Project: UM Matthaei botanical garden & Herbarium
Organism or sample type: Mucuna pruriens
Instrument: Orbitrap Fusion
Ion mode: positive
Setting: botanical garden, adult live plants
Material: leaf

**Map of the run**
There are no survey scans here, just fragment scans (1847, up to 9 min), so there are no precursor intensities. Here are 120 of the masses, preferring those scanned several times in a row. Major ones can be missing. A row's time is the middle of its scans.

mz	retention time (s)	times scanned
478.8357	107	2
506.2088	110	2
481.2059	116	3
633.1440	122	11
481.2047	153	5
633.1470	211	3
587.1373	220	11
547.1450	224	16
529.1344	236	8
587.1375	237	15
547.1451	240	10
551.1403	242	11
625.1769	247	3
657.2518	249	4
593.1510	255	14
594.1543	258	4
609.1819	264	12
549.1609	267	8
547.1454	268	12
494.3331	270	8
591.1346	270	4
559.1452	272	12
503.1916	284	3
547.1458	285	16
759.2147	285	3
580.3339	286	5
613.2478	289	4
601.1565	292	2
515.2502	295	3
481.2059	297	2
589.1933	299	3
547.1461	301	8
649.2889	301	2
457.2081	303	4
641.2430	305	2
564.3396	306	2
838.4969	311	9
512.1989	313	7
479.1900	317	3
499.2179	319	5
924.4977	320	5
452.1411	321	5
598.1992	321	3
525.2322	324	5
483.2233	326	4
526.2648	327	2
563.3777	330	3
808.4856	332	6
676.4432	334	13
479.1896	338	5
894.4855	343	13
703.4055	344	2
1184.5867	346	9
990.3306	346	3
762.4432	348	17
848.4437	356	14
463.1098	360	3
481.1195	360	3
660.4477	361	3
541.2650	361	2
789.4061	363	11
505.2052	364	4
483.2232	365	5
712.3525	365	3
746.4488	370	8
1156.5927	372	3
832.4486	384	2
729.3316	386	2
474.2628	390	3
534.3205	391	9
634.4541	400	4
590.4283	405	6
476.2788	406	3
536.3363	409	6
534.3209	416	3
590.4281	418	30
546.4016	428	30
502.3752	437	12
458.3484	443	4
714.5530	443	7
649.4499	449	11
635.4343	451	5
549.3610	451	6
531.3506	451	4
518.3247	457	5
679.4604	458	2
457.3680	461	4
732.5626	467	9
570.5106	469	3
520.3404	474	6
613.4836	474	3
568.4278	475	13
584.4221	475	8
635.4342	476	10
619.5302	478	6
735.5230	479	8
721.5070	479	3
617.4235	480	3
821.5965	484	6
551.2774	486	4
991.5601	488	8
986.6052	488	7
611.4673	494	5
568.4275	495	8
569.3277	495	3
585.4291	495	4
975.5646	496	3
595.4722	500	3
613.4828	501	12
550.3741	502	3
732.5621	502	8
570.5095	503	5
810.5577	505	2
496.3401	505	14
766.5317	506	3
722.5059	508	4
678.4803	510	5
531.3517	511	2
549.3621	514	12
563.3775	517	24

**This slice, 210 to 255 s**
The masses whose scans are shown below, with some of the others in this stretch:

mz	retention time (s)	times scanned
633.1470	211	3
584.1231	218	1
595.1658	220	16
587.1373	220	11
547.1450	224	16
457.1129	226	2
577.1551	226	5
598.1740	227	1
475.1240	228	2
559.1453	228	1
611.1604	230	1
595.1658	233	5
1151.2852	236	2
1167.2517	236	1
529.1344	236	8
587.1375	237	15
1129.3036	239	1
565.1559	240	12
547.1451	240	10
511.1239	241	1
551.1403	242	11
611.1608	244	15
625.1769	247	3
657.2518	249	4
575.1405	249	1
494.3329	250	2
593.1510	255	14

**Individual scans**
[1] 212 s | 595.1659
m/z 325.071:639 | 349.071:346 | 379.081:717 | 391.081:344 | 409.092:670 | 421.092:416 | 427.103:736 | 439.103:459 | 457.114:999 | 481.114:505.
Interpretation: C27H30O15, seen as [M+H]+. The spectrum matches Vicenin 2, O=c1cc(-c2ccc(O)cc2)oc2c(C3OC(CO)C(O)C(O)C3O)c(O)c(C3OC(CO)C(O)C(O)C3O)c(O)c12 (MSI level 2). Belongs to Phenylpropanoids and polyketides / Flavonoids.
Annotated peaks:
- 325.071 = C18H13O6+
- 427.103 = C22H19O9+
- 457.114 = C23H21O10+
- 481.114 = C25H21O10+

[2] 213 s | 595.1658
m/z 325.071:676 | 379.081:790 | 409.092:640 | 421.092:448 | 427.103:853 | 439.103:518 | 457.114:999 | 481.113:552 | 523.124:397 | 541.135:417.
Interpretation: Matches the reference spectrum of Vicenin 2. Formula C27H30O15, ion [M+H]+, structure O=c1cc(-c2ccc(O)cc2)oc2c(C3OC(CO)C(O)C(O)C3O)c(O)c(C3OC(CO)C(O)C(O)C3O)c(O)c12. (Phenylpropanoids and polyketides / Flavonoids).
Annotated peaks:
- 325.071 = C18H13O6+
- 427.103 = C22H19O9+
- 457.114 = C23H21O10+
- 481.113 = C25H21O10+
- 523.124 = C27H23O11+
- 541.135 = C27H25O12+ (loss of 3 H2O)

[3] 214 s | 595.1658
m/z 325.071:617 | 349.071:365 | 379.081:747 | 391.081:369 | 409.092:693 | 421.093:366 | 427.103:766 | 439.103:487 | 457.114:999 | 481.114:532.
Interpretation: [M+H]+, C27H30O15, O=c1cc(-c2ccc(O)cc2)oc2c(C3OC(CO)C(O)C(O)C3O)c(O)c(C3OC(CO)C(O)C(O)C3O)c(O)c12, Vicenin 2 [level 2]. Compound class: Flavonoids.
Annotated peaks:
- 325.071 = C18H13O6+
- 427.103 = C22H19O9+
- 457.114 = C23H21O10+
- 481.114 = C25H21O10+

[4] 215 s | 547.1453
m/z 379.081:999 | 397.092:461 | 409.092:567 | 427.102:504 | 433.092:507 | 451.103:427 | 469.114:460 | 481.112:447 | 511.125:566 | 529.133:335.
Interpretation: Composition C26H27O13+; not identified further. Likely class: Flavonoids.
Annotated peaks:
- 379.081 = C21H15O7+
- 397.092 = C21H17O8+
- 409.092 = C22H17O8+
- 427.102 = C22H19O9+
- 433.092 = C24H17O8+
- 451.103 = C24H19O9+
- 469.114 = C24H21O10+ (loss of C2H6O3)
- 481.112 = C25H21O10+
- 511.125 = C26H23O11+ (loss of 2 H2O)
- 529.133 = C26H25O12+ (loss of H2O)

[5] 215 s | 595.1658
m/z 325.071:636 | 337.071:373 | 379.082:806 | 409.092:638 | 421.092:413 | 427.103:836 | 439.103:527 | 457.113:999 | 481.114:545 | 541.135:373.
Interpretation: Vicenin 2, C27H30O15, [M+H]+, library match (level 2). SMILES OC1C(O)C(CO)OC(c2c(O)c(C3OC(CO)C(O)C(O)C3O)c(O)c3c(=O)cc(-c4ccc(O)cc4)oc23)C1O Stereochemistry is not determined. Belongs to Flavonoids.
Annotated peaks:
- 325.071 = C18H13O6+
- 337.071 = C19H13O6+
- 427.103 = C22H19O9+
- 457.113 = C23H21O10+
- 481.114 = C25H21O10+
- 541.135 = C27H25O12+ (loss of 3 H2O)

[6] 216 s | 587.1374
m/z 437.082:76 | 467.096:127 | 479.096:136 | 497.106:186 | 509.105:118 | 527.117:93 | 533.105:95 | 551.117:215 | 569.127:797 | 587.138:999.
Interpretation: Formula C26H28O14, ion [M+Na]+. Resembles Schaftoside (Oc1ccc(-c2cc(=O)c3c(O)c(C4OC(CO)C(O)C(O)C4O)c(O)c(C4OCC(O)C(O)C4O)c3o2)cc1) but not peak for peak; possibly an isomer. The spectrum does not separate it from Isoschaftoside (O=c1cc(-c2ccc(O)cc2)oc2c(C3OC(CO)C(O)C(O)C3O)c(O)c(C3OCC(O)C(O)C3O)c(O)c12). Belongs to Flavonoids.
Annotated peaks:
- 467.096 = C22H20NaO10+
- 479.096 = C23H20NaO10+
- 497.106 = C23H22NaO11+ (loss of C3H6O3)
- 509.105 = C24H22NaO11+ (loss of C2H6O3)
- 527.117 = C24H24NaO12+ (loss of C2H4O2)
- 569.127 = C26H26NaO13+ (loss of H2O)
- 587.138 = C26H28NaO14+ precursor

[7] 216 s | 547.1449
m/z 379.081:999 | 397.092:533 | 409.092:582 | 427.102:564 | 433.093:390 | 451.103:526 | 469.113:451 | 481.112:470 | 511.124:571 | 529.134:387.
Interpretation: Composition C26H27O13+; not identified further. Likely class: Flavonoids.
Annotated peaks:
- 379.081 = C21H15O7+
- 397.092 = C21H17O8+
- 409.092 = C22H17O8+
- 427.102 = C22H19O9+
- 433.093 = C24H17O8+
- 451.103 = C24H19O9+
- 469.113 = C24H21O10+ (loss of C2H6O3)
- 481.112 = C25H21O10+
- 511.124 = C26H23O11+ (loss of 2 H2O)
- 529.134 = C26H25O12+ (loss of H2O)

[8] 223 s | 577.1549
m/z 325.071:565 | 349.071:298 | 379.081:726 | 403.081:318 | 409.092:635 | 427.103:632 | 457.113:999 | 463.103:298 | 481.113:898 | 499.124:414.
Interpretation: Composition C27H29O14+; not identified further.
Candidates for C27H30O15 [M+H-H2O]+, with the chance of each:
- Vicenin 2, O=c1cc(-c2ccc(O)cc2)oc2c(C3OC(CO)C(O)C(O)C3O)c(O)c(C3OC(CO)C(O)C(O)C3O)c(O)c12 0.20
- O=c1c(-c2ccc(O)cc2)coc2c(C3OC(CO)C(O)C(O)C3O)c(O)c(C3OC(CO)C(O)C(O)C3O)c(O)c12 0.06
- other 0.74
Annotated peaks:
- 325.071 = C18H13O6+
- 349.071 = C20H13O6+
- 379.081 = C21H15O7+
- 409.092 = C22H17O8+
- 427.103 = C22H19O9+
- 457.113 = C23H21O10+
- 463.103 = C25H19O9+
- 481.113 = C25H21O10+
- 499.124 = C25H23O11+ (loss of C2H6O3)

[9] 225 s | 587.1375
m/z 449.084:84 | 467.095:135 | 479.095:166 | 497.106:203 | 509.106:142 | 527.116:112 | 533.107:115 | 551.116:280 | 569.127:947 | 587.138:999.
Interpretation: [M+Na]+ of C26H28O14. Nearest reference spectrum Schaftoside, O=c1cc(-c2ccc(O)cc2)oc2c(C3OCC(O)C(O)C3O)c(O)c(C3OC(CO)C(O)C(O)C3O)c(O)c12; the fit is partial, so an isomer is as likely. Alternative with the same formula: Isoschaftoside (O=c1cc(-c2ccc(O)cc2)oc2c(C3OC(CO)C(O)C(O)C3O)c(O)c(C3OCC(O)C(O)C3O)c(O)c12). Class: Phenylpropanoids and polyketides > Flavonoids.
Annotated peaks:
- 449.084 = C22H18NaO9+
- 467.095 = C22H20NaO10+
- 479.095 = C23H20NaO10+
- 497.106 = C23H22NaO11+ (loss of C3H6O3)
- 509.106 = C24H22NaO11+ (loss of C2H6O3)
- 527.116 = C24H24NaO12+ (loss of C2H4O2)
- 569.127 = C26H26NaO13+ (loss of H2O)
- 587.138 = C26H28NaO14+ precursor

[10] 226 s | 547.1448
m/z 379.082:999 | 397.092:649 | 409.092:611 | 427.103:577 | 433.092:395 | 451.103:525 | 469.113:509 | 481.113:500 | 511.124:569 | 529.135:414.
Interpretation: Composition C26H27O13+; not identified further. Likely class: Flavonoids.
Annotated peaks:
- 379.082 = C21H15O7+
- 397.092 = C21H17O8+
- 409.092 = C22H17O8+
- 427.103 = C22H19O9+
- 433.092 = C24H17O8+
- 451.103 = C24H19O9+
- 469.113 = C24H21O10+ (loss of C2H6O3)
- 481.113 = C25H21O10+
- 511.124 = C26H23O11+ (loss of 2 H2O)
- 529.135 = C26H25O12+ (loss of H2O)

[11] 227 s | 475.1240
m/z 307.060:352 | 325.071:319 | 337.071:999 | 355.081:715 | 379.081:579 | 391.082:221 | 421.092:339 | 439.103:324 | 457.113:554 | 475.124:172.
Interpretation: Composition C23H23O11+; not identified further.
Annotated peaks:
- 307.060 = C18H11O5+
- 325.071 = C18H13O6+
- 337.071 = C19H13O6+
- 355.081 = C19H15O7+
- 379.081 = C21H15O7+
- 391.082 = C22H15O7+
- 421.092 = C23H17O8+ (loss of 3 H2O)
- 439.103 = C23H19O9+ (loss of 2 H2O)
- 457.113 = C23H21O10+ (loss of H2O)
- 475.124 = C23H23O11+ precursor

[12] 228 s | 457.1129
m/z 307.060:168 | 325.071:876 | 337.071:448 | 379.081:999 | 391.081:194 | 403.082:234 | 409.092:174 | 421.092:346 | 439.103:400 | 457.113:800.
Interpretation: Composition C23H21O10+; not identified further. Possibly formed in the source.
Annotated peaks:
- 307.060 = C18H11O5+
- 325.071 = C18H13O6+
- 337.071 = C19H13O6+
- 379.081 = C21H15O7+ (loss of C2H6O3)
- 391.081 = C22H15O7+
- 403.082 = C23H15O7+ (loss of 3 H2O)
- 409.092 = C22H17O8+ (loss of CH4O2)
- 421.092 = C23H17O8+ (loss of 2 H2O)
- 439.103 = C23H19O9+ (loss of H2O)
- 457.113 = C23H21O10+ precursor

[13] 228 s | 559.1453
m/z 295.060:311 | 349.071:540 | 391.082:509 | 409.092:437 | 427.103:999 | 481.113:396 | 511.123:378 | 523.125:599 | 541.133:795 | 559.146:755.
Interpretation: Composition C27H27O13+; not identified further.
Annotated peaks:
- 295.060 = C17H11O5+
- 349.071 = C20H13O6+
- 391.082 = C22H15O7+
- 409.092 = C22H17O8+
- 427.103 = C22H19O9+
- 481.113 = C25H21O10+ (loss of C2H6O3)
- 511.123 = C26H23O11+ (loss of CH4O2)
- 523.125 = C27H23O11+ (loss of 2 H2O)
- 541.133 = C27H25O12+ (loss of H2O)
- 559.146 = C27H27O13+ precursor

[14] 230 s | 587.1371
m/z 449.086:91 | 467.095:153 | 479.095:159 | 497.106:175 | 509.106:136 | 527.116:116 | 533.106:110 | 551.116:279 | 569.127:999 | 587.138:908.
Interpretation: Formula C26H28O14, ion [M+Na]+. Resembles Schaftoside (O=c1cc(-c2ccc(O)cc2)oc2c(C3OCC(O)C(O)C3O)c(O)c(C3OC(CO)C(O)C(O)C3O)c(O)c12) but not peak for peak; possibly an isomer. Alternative with the same formula: Isoschaftoside (O=c1cc(-c2ccc(O)cc2)oc2c(C3OC(CO)C(O)C(O)C3O)c(O)c(C3OCC(O)C(O)C3O)c(O)c12). Compound class: Phenylpropanoids and polyketides / Flavonoids.
Annotated peaks:
- 449.086 = C22H18NaO9+
- 467.095 = C22H20NaO10+
- 479.095 = C23H20NaO10+
- 497.106 = C23H22NaO11+ (loss of C3H6O3)
- 509.106 = C24H22NaO11+ (loss of C2H6O3)
- 527.116 = C24H24NaO12+ (loss of C2H4O2)
- 569.127 = C26H26NaO13+ (loss of H2O)
- 587.138 = C26H28NaO14+ precursor

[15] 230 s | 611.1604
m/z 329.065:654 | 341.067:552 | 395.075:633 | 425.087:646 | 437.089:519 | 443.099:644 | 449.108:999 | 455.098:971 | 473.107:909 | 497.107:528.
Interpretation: Composition C27H31O16+; not identified further.
Annotated peaks:
- 341.067 = C18H13O7+
- 443.099 = C22H19O10+
- 449.108 = C21H21O11+
- 473.107 = C23H21O11+
- 497.107 = C25H21O11+

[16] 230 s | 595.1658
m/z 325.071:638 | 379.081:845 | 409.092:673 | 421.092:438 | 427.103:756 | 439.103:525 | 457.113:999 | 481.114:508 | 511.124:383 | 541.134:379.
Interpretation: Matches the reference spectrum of Vicenin 2. Formula C27H30O15, ion [M+H]+, structure O=c1cc(-c2ccc(O)cc2)oc2c(C3OC(CO)C(O)C(O)C3O)c(O)c(C3OC(CO)C(O)C(O)C3O)c(O)c12. (Phenylpropanoids and polyketides > Flavonoids).
Annotated peaks:
- 325.071 = C18H13O6+
- 427.103 = C22H19O9+
- 457.113 = C23H21O10+
- 481.114 = C25H21O10+
- 511.124 = C26H23O11+
- 541.134 = C27H25O12+ (loss of 3 H2O)

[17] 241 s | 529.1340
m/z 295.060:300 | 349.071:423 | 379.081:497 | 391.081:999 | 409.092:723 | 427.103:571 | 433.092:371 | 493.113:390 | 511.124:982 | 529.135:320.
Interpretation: Composition C26H25O12+; not identified further. Likely class: Flavonoids.
Annotated peaks:
- 295.060 = C17H11O5+
- 349.071 = C20H13O6+
- 379.081 = C21H15O7+
- 391.081 = C22H15O7+
- 409.092 = C22H17O8+
- 427.103 = C22H19O9+
- 433.092 = C24H17O8+
- 493.113 = C26H21O10+ (loss of 2 H2O)
- 511.124 = C26H23O11+ (loss of H2O)
- 529.135 = C26H25O12+ precursor

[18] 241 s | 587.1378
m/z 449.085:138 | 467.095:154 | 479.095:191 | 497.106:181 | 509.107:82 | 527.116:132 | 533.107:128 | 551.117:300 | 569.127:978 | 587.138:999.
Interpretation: Composition C26H28NaO14+; not identified further. Likely class: Flavonoids.
Annotated peaks:
- 449.085 = C22H18NaO9+
- 467.095 = C22H20NaO10+
- 479.095 = C23H20NaO10+
- 497.106 = C23H22NaO11+ (loss of C3H6O3)
- 509.107 = C24H22NaO11+ (loss of C2H6O3)
- 527.116 = C24H24NaO12+ (loss of C2H4O2)
- 569.127 = C26H26NaO13+ (loss of H2O)
- 587.138 = C26H28NaO14+ precursor

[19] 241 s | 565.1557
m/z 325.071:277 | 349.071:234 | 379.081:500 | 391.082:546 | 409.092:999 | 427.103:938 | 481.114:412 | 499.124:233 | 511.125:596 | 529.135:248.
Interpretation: Neutral formula C26H28O14 ([M+H]+); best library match Isoschaftoside, SMILES O=c1cc(-c2ccc(O)cc2)oc2c(C3OC(CO)C(O)C(O)C3O)c(O)c(C3OCC(O)C(O)C3O)c(O)c12. Alternative with the same formula: Schaftoside (O=c1cc(-c2ccc(O)cc2)oc2c(C3OCC(O)C(O)C3O)c(O)c(C3OC(CO)C(O)C(O)C3O)c(O)c12). Compound class: Flavonoids.
Annotated peaks:
- 325.071 = C18H13O6+
- 427.103 = C22H19O9+
- 481.114 = C25H21O10+
- 499.124 = C25H23O11+
- 511.125 = C26H23O11+ (loss of 3 H2O)
- 529.135 = C26H25O12+ (loss of 2 H2O)

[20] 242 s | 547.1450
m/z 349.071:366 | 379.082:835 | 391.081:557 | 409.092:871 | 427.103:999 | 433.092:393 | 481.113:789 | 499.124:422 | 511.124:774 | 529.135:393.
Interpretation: Composition C26H27O13+; not identified further. Likely class: Flavonoids.
Annotated peaks:
- 349.071 = C20H13O6+
- 379.082 = C21H15O7+
- 409.092 = C22H17O8+
- 427.103 = C22H19O9+
- 433.092 = C24H17O8+
- 481.113 = C25H21O10+
- 499.124 = C25H23O11+ (loss of CH4O2)
- 511.124 = C26H23O11+ (loss of 2 H2O)
- 529.135 = C26H25O12+ (loss of H2O)

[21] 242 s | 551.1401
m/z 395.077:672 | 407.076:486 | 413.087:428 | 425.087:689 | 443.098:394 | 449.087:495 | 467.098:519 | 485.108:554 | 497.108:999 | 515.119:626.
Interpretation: Ion C25H27O14+, likely [M+H]+ of C25H26O14; structure open. Likely class: Flavonoids.
Candidates for C25H26O14 [M+H]+, with the chance of each:
- 6,8-Di-C-arabionopyranosylluteolin, O=c1cc(-c2ccc(O)c(O)c2)oc2c(C3OCC(O)C(O)C3O)c(O)c(C3OCC(O)C(O)C3O)c(O)c12 0.20
- other 0.80
Annotated peaks:
- 407.076 = C22H15O8+
- 413.087 = C21H17O9+
- 425.087 = C22H17O9+
- 443.098 = C22H19O10+
- 449.087 = C24H17O9+
- 467.098 = C24H19O10+
- 485.108 = C24H21O11+
- 497.108 = C25H21O11+ (loss of 3 H2O)
- 515.119 = C25H23O12+ (loss of 2 H2O)

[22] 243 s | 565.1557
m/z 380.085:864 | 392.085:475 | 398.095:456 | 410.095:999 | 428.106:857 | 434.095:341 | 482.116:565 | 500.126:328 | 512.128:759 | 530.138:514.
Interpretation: Composition C26H29O14+; not identified further. This scan alone may not settle the call.

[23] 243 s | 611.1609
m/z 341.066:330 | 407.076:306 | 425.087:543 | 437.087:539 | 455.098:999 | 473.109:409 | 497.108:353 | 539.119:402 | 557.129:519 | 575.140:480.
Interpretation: Composition C27H31O16+; not identified further.
Annotated peaks:
- 341.066 = C18H13O7+
- 473.109 = C23H21O11+
- 497.108 = C25H21O11+
- 539.119 = C27H23O12+
- 557.129 = C27H25O13+ (loss of 3 H2O)
- 575.140 = C27H27O14+ (loss of 2 H2O)

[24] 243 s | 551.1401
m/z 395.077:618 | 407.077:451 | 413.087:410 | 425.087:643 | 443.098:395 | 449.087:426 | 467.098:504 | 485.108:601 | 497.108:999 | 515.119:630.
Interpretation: Ion C25H27O14+, likely [M+H]+ of C25H26O14; structure open. Likely class: Flavonoids.
Candidates for C25H26O14 [M+H]+, with the chance of each:
- 6,8-Di-C-arabionopyranosylluteolin, O=c1cc(-c2ccc(O)c(O)c2)oc2c(C3OCC(O)C(O)C3O)c(O)c(C3OCC(O)C(O)C3O)c(O)c12 0.20
- other 0.80
Annotated peaks:
- 407.077 = C22H15O8+
- 413.087 = C21H17O9+
- 425.087 = C22H17O9+
- 443.098 = C22H19O10+
- 449.087 = C24H17O9+
- 467.098 = C24H19O10+
- 485.108 = C24H21O11+
- 497.108 = C25H21O11+ (loss of 3 H2O)
- 515.119 = C25H23O12+ (loss of 2 H2O)

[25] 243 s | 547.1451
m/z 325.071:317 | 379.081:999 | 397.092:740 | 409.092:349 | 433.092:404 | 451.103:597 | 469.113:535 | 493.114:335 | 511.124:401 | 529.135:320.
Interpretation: Composition C26H27O13+; not identified further. Likely class: Flavonoids.
Annotated peaks:
- 325.071 = C18H13O6+
- 379.081 = C21H15O7+
- 397.092 = C21H17O8+
- 409.092 = C22H17O8+
- 433.092 = C24H17O8+
- 451.103 = C24H19O9+
- 469.113 = C24H21O10+ (loss of C2H6O3)
- 493.114 = C26H21O10+ (loss of 3 H2O)
- 511.124 = C26H23O11+ (loss of 2 H2O)
- 529.135 = C26H25O12+ (loss of H2O)

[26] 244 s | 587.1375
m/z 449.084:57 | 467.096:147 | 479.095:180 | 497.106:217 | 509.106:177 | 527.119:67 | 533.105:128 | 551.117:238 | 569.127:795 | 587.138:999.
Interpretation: Tentative: Schaftoside (C26H28O14, [M+Na]+), O=c1cc(-c2ccc(O)cc2)oc2c(C3OCC(O)C(O)C3O)c(O)c(C3OC(CO)C(O)C(O)C3O)c(O)c12, or a close isomer. The spectrum does not separate it from Isoschaftoside (O=c1cc(-c2ccc(O)cc2)oc2c(C3OC(CO)C(O)C(O)C3O)c(O)c(C3OCC(O)C(O)C3O)c(O)c12). (Phenylpropanoids and polyketides / Flavonoids).
Annotated peaks:
- 449.084 = C22H18NaO9+
- 479.095 = C23H20NaO10+
- 497.106 = C23H22NaO11+ (loss of C3H6O3)
- 509.106 = C24H22NaO11+ (loss of C2H6O3)
- 569.127 = C26H26NaO13+ (loss of H2O)
- 587.138 = C26H28NaO14+ precursor

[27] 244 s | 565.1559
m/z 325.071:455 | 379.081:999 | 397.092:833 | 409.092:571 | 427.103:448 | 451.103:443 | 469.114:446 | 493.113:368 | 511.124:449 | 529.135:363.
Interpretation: Composition C26H29O14+; not identified further. Likely class: Flavonoids.
Annotated peaks:
- 325.071 = C18H13O6+
- 397.092 = C21H17O8+
- 427.103 = C22H19O9+
- 451.103 = C24H19O9+
- 469.114 = C24H21O10+
- 493.113 = C26H21O10+
- 511.124 = C26H23O11+ (loss of 3 H2O)
- 529.135 = C26H25O12+ (loss of 2 H2O)

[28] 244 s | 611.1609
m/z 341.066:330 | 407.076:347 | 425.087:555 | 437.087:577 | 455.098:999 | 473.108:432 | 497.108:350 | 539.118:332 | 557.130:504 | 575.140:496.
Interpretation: Composition C27H31O16+; not identified further.
Annotated peaks:
- 341.066 = C18H13O7+
- 473.108 = C23H21O11+
- 497.108 = C25H21O11+
- 539.118 = C27H23O12+
- 557.130 = C27H25O13+ (loss of 3 H2O)
- 575.140 = C27H27O14+ (loss of 2 H2O)

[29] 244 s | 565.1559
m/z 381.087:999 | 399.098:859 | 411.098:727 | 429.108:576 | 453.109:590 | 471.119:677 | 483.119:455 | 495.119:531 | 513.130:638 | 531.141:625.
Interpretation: Composition C26H29O14+; not identified further. This scan alone may not settle the call. Much of the strong signal is not assigned to this ion.

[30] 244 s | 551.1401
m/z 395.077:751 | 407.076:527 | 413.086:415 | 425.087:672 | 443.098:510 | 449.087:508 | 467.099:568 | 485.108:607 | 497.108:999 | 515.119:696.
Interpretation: Ion C25H27O14+, likely [M+H]+ of C25H26O14; structure open. Likely class: Flavonoids.
Candidates for C25H26O14 [M+H]+, with the chance of each:
- 6,8-Di-C-arabionopyranosylluteolin, O=c1cc(-c2ccc(O)c(O)c2)oc2c(C3OCC(O)C(O)C3O)c(O)c(C3OCC(O)C(O)C3O)c(O)c12 0.20
- other 0.80
Annotated peaks:
- 407.076 = C22H15O8+
- 425.087 = C22H17O9+
- 443.098 = C22H19O10+
- 449.087 = C24H17O9+
- 467.099 = C24H19O10+
- 485.108 = C24H21O11+
- 497.108 = C25H21O11+ (loss of 3 H2O)
- 515.119 = C25H23O12+ (loss of 2 H2O)

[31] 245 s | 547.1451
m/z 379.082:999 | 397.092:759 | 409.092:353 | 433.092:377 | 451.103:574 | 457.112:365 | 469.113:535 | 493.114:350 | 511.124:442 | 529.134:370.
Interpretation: Composition C26H27O13+; not identified further. Likely class: Flavonoids.
Annotated peaks:
- 379.082 = C21H15O7+
- 397.092 = C21H17O8+
- 409.092 = C22H17O8+
- 433.092 = C24H17O8+
- 451.103 = C24H19O9+
- 457.112 = C23H21O10+ (loss of C3H6O3)
- 469.113 = C24H21O10+ (loss of C2H6O3)
- 493.114 = C26H21O10+ (loss of 3 H2O)
- 511.124 = C26H23O11+ (loss of 2 H2O)
- 529.134 = C26H25O12+ (loss of H2O)

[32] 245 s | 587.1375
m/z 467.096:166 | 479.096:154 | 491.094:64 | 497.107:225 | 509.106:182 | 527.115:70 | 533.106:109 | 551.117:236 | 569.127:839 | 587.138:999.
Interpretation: C26H28O14, [M+Na]+: Schaftoside or an isomer (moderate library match). O1C(CO)C(O)C(O)C(O)C1c1c(O)c(C2OCC(O)C(O)C2O)c2oc(-c3ccc(O)cc3)cc(=O)c2c1O Alternative with the same formula: Isoschaftoside (O=c1cc(-c2ccc(O)cc2)oc2c(C3OC(CO)C(O)C(O)C3O)c(O)c(C3OCC(O)C(O)C3O)c(O)c12). Class: Phenylpropanoids and polyketides > Flavonoids.
Annotated peaks:
- 467.096 = C22H20NaO10+
- 479.096 = C23H20NaO10+
- 497.107 = C23H22NaO11+ (loss of C3H6O3)
- 509.106 = C24H22NaO11+ (loss of C2H6O3)
- 527.115 = C24H24NaO12+ (loss of C2H4O2)
- 569.127 = C26H26NaO13+ (loss of H2O)
- 587.138 = C26H28NaO14+ precursor

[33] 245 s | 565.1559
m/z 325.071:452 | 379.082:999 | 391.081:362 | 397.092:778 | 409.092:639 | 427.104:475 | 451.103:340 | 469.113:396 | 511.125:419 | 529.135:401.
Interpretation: Composition C26H29O14+; not identified further. Likely class: Flavonoids.
Annotated peaks:
- 325.071 = C18H13O6+
- 397.092 = C21H17O8+
- 427.104 = C22H19O9+
- 451.103 = C24H19O9+
- 469.113 = C24H21O10+
- 511.125 = C26H23O11+ (loss of 3 H2O)
- 529.135 = C26H25O12+ (loss of 2 H2O)

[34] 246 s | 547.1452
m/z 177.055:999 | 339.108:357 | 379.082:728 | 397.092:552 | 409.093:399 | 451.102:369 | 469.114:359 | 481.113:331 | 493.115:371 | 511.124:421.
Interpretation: Composition C26H27O13+; not identified further. Likely class: Flavonoids.
Annotated peaks:
- 177.055 = C10H9O3+
- 339.108 = C16H19O8+
- 379.082 = C21H15O7+
- 397.092 = C21H17O8+
- 409.093 = C22H17O8+
- 451.102 = C24H19O9+
- 469.114 = C24H21O10+ (loss of C2H6O3)
- 481.113 = C25H21O10+
- 493.115 = C26H21O10+ (loss of 3 H2O)
- 511.124 = C26H23O11+ (loss of 2 H2O)

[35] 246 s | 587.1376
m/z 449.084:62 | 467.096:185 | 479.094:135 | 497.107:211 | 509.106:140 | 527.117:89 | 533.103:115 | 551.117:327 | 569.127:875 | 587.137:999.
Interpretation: Level 3: C26H28O14 | [M+Na]+ | Schaftoside or isomer | O=c1cc(-c2ccc(O)cc2)oc2c(C3OCC(O)C(O)C3O)c(O)c(C3OC(CO)C(O)C(O)C3O)c(O)c12 Alternative with the same formula: Isoschaftoside (O=c1cc(-c2ccc(O)cc2)oc2c(C3OC(CO)C(O)C(O)C3O)c(O)c(C3OCC(O)C(O)C3O)c(O)c12). Compound class: Phenylpropanoids and polyketides > Flavonoids.
Annotated peaks:
- 449.084 = C22H18NaO9+
- 467.096 = C22H20NaO10+
- 479.094 = C23H20NaO10+
- 509.106 = C24H22NaO11+ (loss of C2H6O3)
- 527.117 = C24H24NaO12+ (loss of C2H4O2)
- 569.127 = C26H26NaO13+ (loss of H2O)
- 587.137 = C26H28NaO14+ precursor

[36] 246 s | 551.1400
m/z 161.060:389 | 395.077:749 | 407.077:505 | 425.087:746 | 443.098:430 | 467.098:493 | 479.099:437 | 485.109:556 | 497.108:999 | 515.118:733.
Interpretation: Ion C25H27O14+, likely [M+H]+ of C25H26O14; structure open. Likely class: Flavonoids.
Candidates for C25H26O14 [M+H]+, with the chance of each:
- 6,8-Di-C-arabionopyranosylluteolin, O=c1cc(-c2ccc(O)c(O)c2)oc2c(C3OCC(O)C(O)C3O)c(O)c(C3OCC(O)C(O)C3O)c(O)c12 0.20
- other 0.80
Annotated peaks:
- 161.060 = C10H9O2+
- 407.077 = C22H15O8+
- 425.087 = C22H17O9+
- 443.098 = C22H19O10+
- 467.098 = C24H19O10+
- 479.099 = C25H19O10+
- 485.109 = C24H21O11+
- 497.108 = C25H21O11+ (loss of 3 H2O)
- 515.118 = C25H23O12+ (loss of 2 H2O)

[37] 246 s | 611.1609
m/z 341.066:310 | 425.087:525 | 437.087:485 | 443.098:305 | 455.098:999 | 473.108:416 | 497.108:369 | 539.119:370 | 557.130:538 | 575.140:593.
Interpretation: Composition C27H31O16+; not identified further.
Annotated peaks:
- 341.066 = C18H13O7+
- 443.098 = C22H19O10+
- 473.108 = C23H21O11+
- 497.108 = C25H21O11+
- 539.119 = C27H23O12+
- 557.130 = C27H25O13+ (loss of 3 H2O)
- 575.140 = C27H27O14+ (loss of 2 H2O)

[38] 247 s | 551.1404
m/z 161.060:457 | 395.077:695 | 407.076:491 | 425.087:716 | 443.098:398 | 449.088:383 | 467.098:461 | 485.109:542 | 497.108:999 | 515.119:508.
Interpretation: Ion C25H27O14+, likely [M+H]+ of C25H26O14; structure open.
Candidates for C25H26O14 [M+H]+, with the chance of each:
- 6,8-Di-C-arabionopyranosylluteolin, O=c1cc(-c2ccc(O)c(O)c2)oc2c(C3OCC(O)C(O)C3O)c(O)c(C3OCC(O)C(O)C3O)c(O)c12 0.20
- other 0.80
Annotated peaks:
- 161.060 = C10H9O2+
- 407.076 = C22H15O8+
- 425.087 = C22H17O9+
- 443.098 = C22H19O10+
- 449.088 = C24H17O9+
- 467.098 = C24H19O10+
- 485.109 = C24H21O11+
- 497.108 = C25H21O11+ (loss of 3 H2O)
- 515.119 = C25H23O12+ (loss of 2 H2O)

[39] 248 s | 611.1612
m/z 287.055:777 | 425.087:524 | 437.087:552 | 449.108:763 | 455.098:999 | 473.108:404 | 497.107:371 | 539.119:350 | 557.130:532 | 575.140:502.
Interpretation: Composition C27H31O16+; not identified further.
Annotated peaks:
- 287.055 = C15H11O6+
- 449.108 = C21H21O11+
- 473.108 = C23H21O11+
- 497.107 = C25H21O11+
- 539.119 = C27H23O12+
- 557.130 = C27H25O13+ (loss of 3 H2O)
- 575.140 = C27H27O14+ (loss of 2 H2O)

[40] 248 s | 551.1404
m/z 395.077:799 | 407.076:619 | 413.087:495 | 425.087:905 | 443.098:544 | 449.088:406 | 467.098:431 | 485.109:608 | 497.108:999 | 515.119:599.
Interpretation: Ion C25H27O14+, likely [M+H]+ of C25H26O14; structure open. Likely class: Flavonoids.
Candidates for C25H26O14 [M+H]+, with the chance of each:
- 6,8-Di-C-arabionopyranosylluteolin, O=c1cc(-c2ccc(O)c(O)c2)oc2c(C3OCC(O)C(O)C3O)c(O)c(C3OCC(O)C(O)C3O)c(O)c12 0.20
- other 0.80
Annotated peaks:
- 407.076 = C22H15O8+
- 413.087 = C21H17O9+
- 425.087 = C22H17O9+
- 443.098 = C22H19O10+
- 449.088 = C24H17O9+
- 467.098 = C24H19O10+
- 485.109 = C24H21O11+
- 497.108 = C25H21O11+ (loss of 3 H2O)
- 515.119 = C25H23O12+ (loss of 2 H2O)

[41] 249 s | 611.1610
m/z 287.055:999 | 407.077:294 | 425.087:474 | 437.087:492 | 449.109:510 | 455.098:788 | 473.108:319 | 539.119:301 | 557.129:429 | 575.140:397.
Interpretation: Composition C27H31O16+; not identified further.
Annotated peaks:
- 287.055 = C15H11O6+
- 449.109 = C21H21O11+
- 473.108 = C23H21O11+
- 539.119 = C27H23O12+
- 557.129 = C27H25O13+ (loss of 3 H2O)
- 575.140 = C27H27O14+ (loss of 2 H2O)

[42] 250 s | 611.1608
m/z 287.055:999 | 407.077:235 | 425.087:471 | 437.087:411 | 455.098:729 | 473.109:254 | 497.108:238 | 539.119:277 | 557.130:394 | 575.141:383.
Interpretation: Composition C27H31O16+; not identified further.
Annotated peaks:
- 287.055 = C15H11O6+
- 473.109 = C23H21O11+
- 497.108 = C25H21O11+
- 539.119 = C27H23O12+
- 557.130 = C27H25O13+ (loss of 3 H2O)
- 575.141 = C27H27O14+ (loss of 2 H2O)

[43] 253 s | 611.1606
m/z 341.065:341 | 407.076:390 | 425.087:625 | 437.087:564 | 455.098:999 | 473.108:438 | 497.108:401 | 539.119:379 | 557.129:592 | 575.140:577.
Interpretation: Composition C27H31O16+; not identified further.
Annotated peaks:
- 341.065 = C18H13O7+
- 473.108 = C23H21O11+
- 497.108 = C25H21O11+
- 539.119 = C27H23O12+
- 557.129 = C27H25O13+ (loss of 3 H2O)
- 575.140 = C27H27O14+ (loss of 2 H2O)

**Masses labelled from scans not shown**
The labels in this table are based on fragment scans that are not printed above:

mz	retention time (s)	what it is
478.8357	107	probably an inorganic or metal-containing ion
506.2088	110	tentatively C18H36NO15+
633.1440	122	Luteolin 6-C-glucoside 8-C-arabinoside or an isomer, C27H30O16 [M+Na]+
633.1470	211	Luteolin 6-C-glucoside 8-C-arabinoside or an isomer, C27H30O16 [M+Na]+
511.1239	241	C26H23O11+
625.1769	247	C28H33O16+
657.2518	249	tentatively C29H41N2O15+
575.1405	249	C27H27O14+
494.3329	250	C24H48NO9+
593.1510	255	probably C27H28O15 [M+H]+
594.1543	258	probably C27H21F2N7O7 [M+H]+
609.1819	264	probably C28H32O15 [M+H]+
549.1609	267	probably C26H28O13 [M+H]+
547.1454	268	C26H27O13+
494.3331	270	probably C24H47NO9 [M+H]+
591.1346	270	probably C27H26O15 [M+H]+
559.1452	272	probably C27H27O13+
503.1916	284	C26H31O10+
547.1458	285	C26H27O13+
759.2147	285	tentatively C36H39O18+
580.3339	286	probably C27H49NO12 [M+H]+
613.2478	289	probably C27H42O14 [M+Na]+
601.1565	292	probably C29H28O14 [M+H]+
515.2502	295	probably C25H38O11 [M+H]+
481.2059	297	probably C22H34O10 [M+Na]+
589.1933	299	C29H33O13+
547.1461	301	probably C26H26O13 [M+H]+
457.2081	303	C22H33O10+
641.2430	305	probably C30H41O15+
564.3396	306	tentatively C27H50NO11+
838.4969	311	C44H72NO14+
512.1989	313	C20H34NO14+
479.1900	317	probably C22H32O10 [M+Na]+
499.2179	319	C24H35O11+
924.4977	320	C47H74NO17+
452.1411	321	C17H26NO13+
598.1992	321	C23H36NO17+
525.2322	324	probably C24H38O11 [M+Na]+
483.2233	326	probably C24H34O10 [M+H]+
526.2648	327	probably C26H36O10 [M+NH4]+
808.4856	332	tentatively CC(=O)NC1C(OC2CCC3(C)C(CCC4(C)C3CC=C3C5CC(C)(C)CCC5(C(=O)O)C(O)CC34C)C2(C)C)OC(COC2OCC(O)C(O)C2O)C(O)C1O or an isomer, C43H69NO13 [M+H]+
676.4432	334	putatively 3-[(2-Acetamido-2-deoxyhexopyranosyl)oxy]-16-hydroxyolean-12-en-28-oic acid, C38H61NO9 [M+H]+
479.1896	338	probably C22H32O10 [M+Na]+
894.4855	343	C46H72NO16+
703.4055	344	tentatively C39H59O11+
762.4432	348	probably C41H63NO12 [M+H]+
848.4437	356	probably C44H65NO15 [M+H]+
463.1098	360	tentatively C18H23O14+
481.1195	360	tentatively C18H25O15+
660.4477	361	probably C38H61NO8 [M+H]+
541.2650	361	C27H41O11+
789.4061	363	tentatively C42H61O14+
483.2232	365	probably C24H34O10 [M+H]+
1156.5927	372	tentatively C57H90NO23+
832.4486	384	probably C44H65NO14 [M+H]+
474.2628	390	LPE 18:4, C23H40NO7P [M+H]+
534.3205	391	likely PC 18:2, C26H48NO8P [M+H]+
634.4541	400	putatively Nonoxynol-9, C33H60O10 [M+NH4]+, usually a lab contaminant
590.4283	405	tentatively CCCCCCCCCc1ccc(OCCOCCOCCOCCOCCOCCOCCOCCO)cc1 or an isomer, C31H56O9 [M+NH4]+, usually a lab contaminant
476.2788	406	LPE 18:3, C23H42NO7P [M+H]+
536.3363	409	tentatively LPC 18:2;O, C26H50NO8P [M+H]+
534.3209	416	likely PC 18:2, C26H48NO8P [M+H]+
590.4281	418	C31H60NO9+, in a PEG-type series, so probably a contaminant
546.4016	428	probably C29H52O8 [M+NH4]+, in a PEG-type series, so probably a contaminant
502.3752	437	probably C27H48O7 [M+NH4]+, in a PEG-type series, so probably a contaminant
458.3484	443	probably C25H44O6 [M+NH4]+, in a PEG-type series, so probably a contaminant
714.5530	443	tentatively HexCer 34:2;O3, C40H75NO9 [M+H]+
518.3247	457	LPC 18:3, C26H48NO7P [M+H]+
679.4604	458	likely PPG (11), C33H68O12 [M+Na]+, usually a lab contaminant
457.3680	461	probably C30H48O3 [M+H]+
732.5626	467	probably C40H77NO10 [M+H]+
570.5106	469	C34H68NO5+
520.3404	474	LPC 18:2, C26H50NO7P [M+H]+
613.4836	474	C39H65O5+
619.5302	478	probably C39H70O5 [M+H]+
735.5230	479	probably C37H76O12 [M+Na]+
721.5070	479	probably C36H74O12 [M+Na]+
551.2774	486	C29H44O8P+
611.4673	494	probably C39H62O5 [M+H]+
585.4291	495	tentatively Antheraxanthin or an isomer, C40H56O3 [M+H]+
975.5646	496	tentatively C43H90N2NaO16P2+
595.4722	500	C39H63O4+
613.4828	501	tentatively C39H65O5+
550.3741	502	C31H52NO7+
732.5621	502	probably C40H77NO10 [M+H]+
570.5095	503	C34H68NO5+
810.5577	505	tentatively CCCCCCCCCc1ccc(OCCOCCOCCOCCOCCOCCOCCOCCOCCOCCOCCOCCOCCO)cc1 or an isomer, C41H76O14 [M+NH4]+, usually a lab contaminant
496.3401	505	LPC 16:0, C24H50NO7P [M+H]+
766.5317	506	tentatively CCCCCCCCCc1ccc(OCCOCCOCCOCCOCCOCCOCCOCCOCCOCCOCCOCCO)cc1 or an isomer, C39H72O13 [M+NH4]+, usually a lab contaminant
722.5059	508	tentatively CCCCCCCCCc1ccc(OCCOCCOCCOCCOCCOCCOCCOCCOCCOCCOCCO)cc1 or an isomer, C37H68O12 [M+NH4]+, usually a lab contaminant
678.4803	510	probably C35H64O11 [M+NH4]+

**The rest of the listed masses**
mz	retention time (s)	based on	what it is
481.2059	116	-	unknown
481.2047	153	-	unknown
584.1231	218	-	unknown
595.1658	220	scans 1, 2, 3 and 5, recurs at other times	putatively Vicenin 2, C27H30O15 [M+H]+ (perhaps background, or a peak's tail)
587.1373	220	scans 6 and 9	tentatively Schaftoside or an isomer, C26H28O14 [M+Na]+
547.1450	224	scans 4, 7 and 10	C26H27O13+
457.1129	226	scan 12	C23H21O10+
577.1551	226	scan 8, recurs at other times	C27H29O14+ (perhaps background, or a peak's tail)
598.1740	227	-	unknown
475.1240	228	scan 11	C23H23O11+
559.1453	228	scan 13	C27H27O13+
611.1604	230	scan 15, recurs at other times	C27H31O16+ (perhaps background, or a peak's tail)
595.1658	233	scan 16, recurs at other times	putatively Vicenin 2, C27H30O15 [M+H]+ (perhaps background, or a peak's tail)
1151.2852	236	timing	probably [2M+Na]+ of the molecule that gives 587.1375 (tentatively Schaftoside or an isomer)
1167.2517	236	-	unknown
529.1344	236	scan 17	C26H25O12+
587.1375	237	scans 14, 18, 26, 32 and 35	tentatively Schaftoside or an isomer, C26H28O14 [M+Na]+
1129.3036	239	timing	probably [2M+H]+ of the molecule that gives 587.1375 (tentatively Schaftoside or an isomer)
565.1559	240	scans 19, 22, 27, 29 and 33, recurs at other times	putatively Isoschaftoside or an isomer, C26H28O14 [M+H]+ (perhaps background, or a peak's tail)
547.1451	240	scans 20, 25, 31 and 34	C26H27O13+
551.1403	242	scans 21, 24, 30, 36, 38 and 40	probably C25H26O14 [M+H]+
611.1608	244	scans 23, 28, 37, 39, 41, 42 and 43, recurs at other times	C27H31O16+ (perhaps background, or a peak's tail)
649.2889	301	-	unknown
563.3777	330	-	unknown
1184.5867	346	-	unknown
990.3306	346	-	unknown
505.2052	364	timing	probably [M+Na]+ of the molecule that gives 483.2232 (C24H34O10)
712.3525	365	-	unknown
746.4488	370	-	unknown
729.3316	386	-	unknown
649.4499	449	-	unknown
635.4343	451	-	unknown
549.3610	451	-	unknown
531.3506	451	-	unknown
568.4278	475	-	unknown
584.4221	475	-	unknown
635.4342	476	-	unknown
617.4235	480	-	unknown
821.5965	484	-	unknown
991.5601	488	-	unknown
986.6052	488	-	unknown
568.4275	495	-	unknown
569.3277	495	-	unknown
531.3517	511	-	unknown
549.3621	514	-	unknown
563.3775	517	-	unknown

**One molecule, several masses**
- At 237 s, 3 masses probably come from one molecule, tentatively Schaftoside or an isomer (C26H28O14): 587.1375 [M+Na]+, 1129.3036 [2M+H]+ and 1151.2852 [2M+Na]+.
- At 365 s, 2 masses probably come from one molecule, C24H34O10: 483.2232 [M+H]+ and 505.2052 [M+Na]+.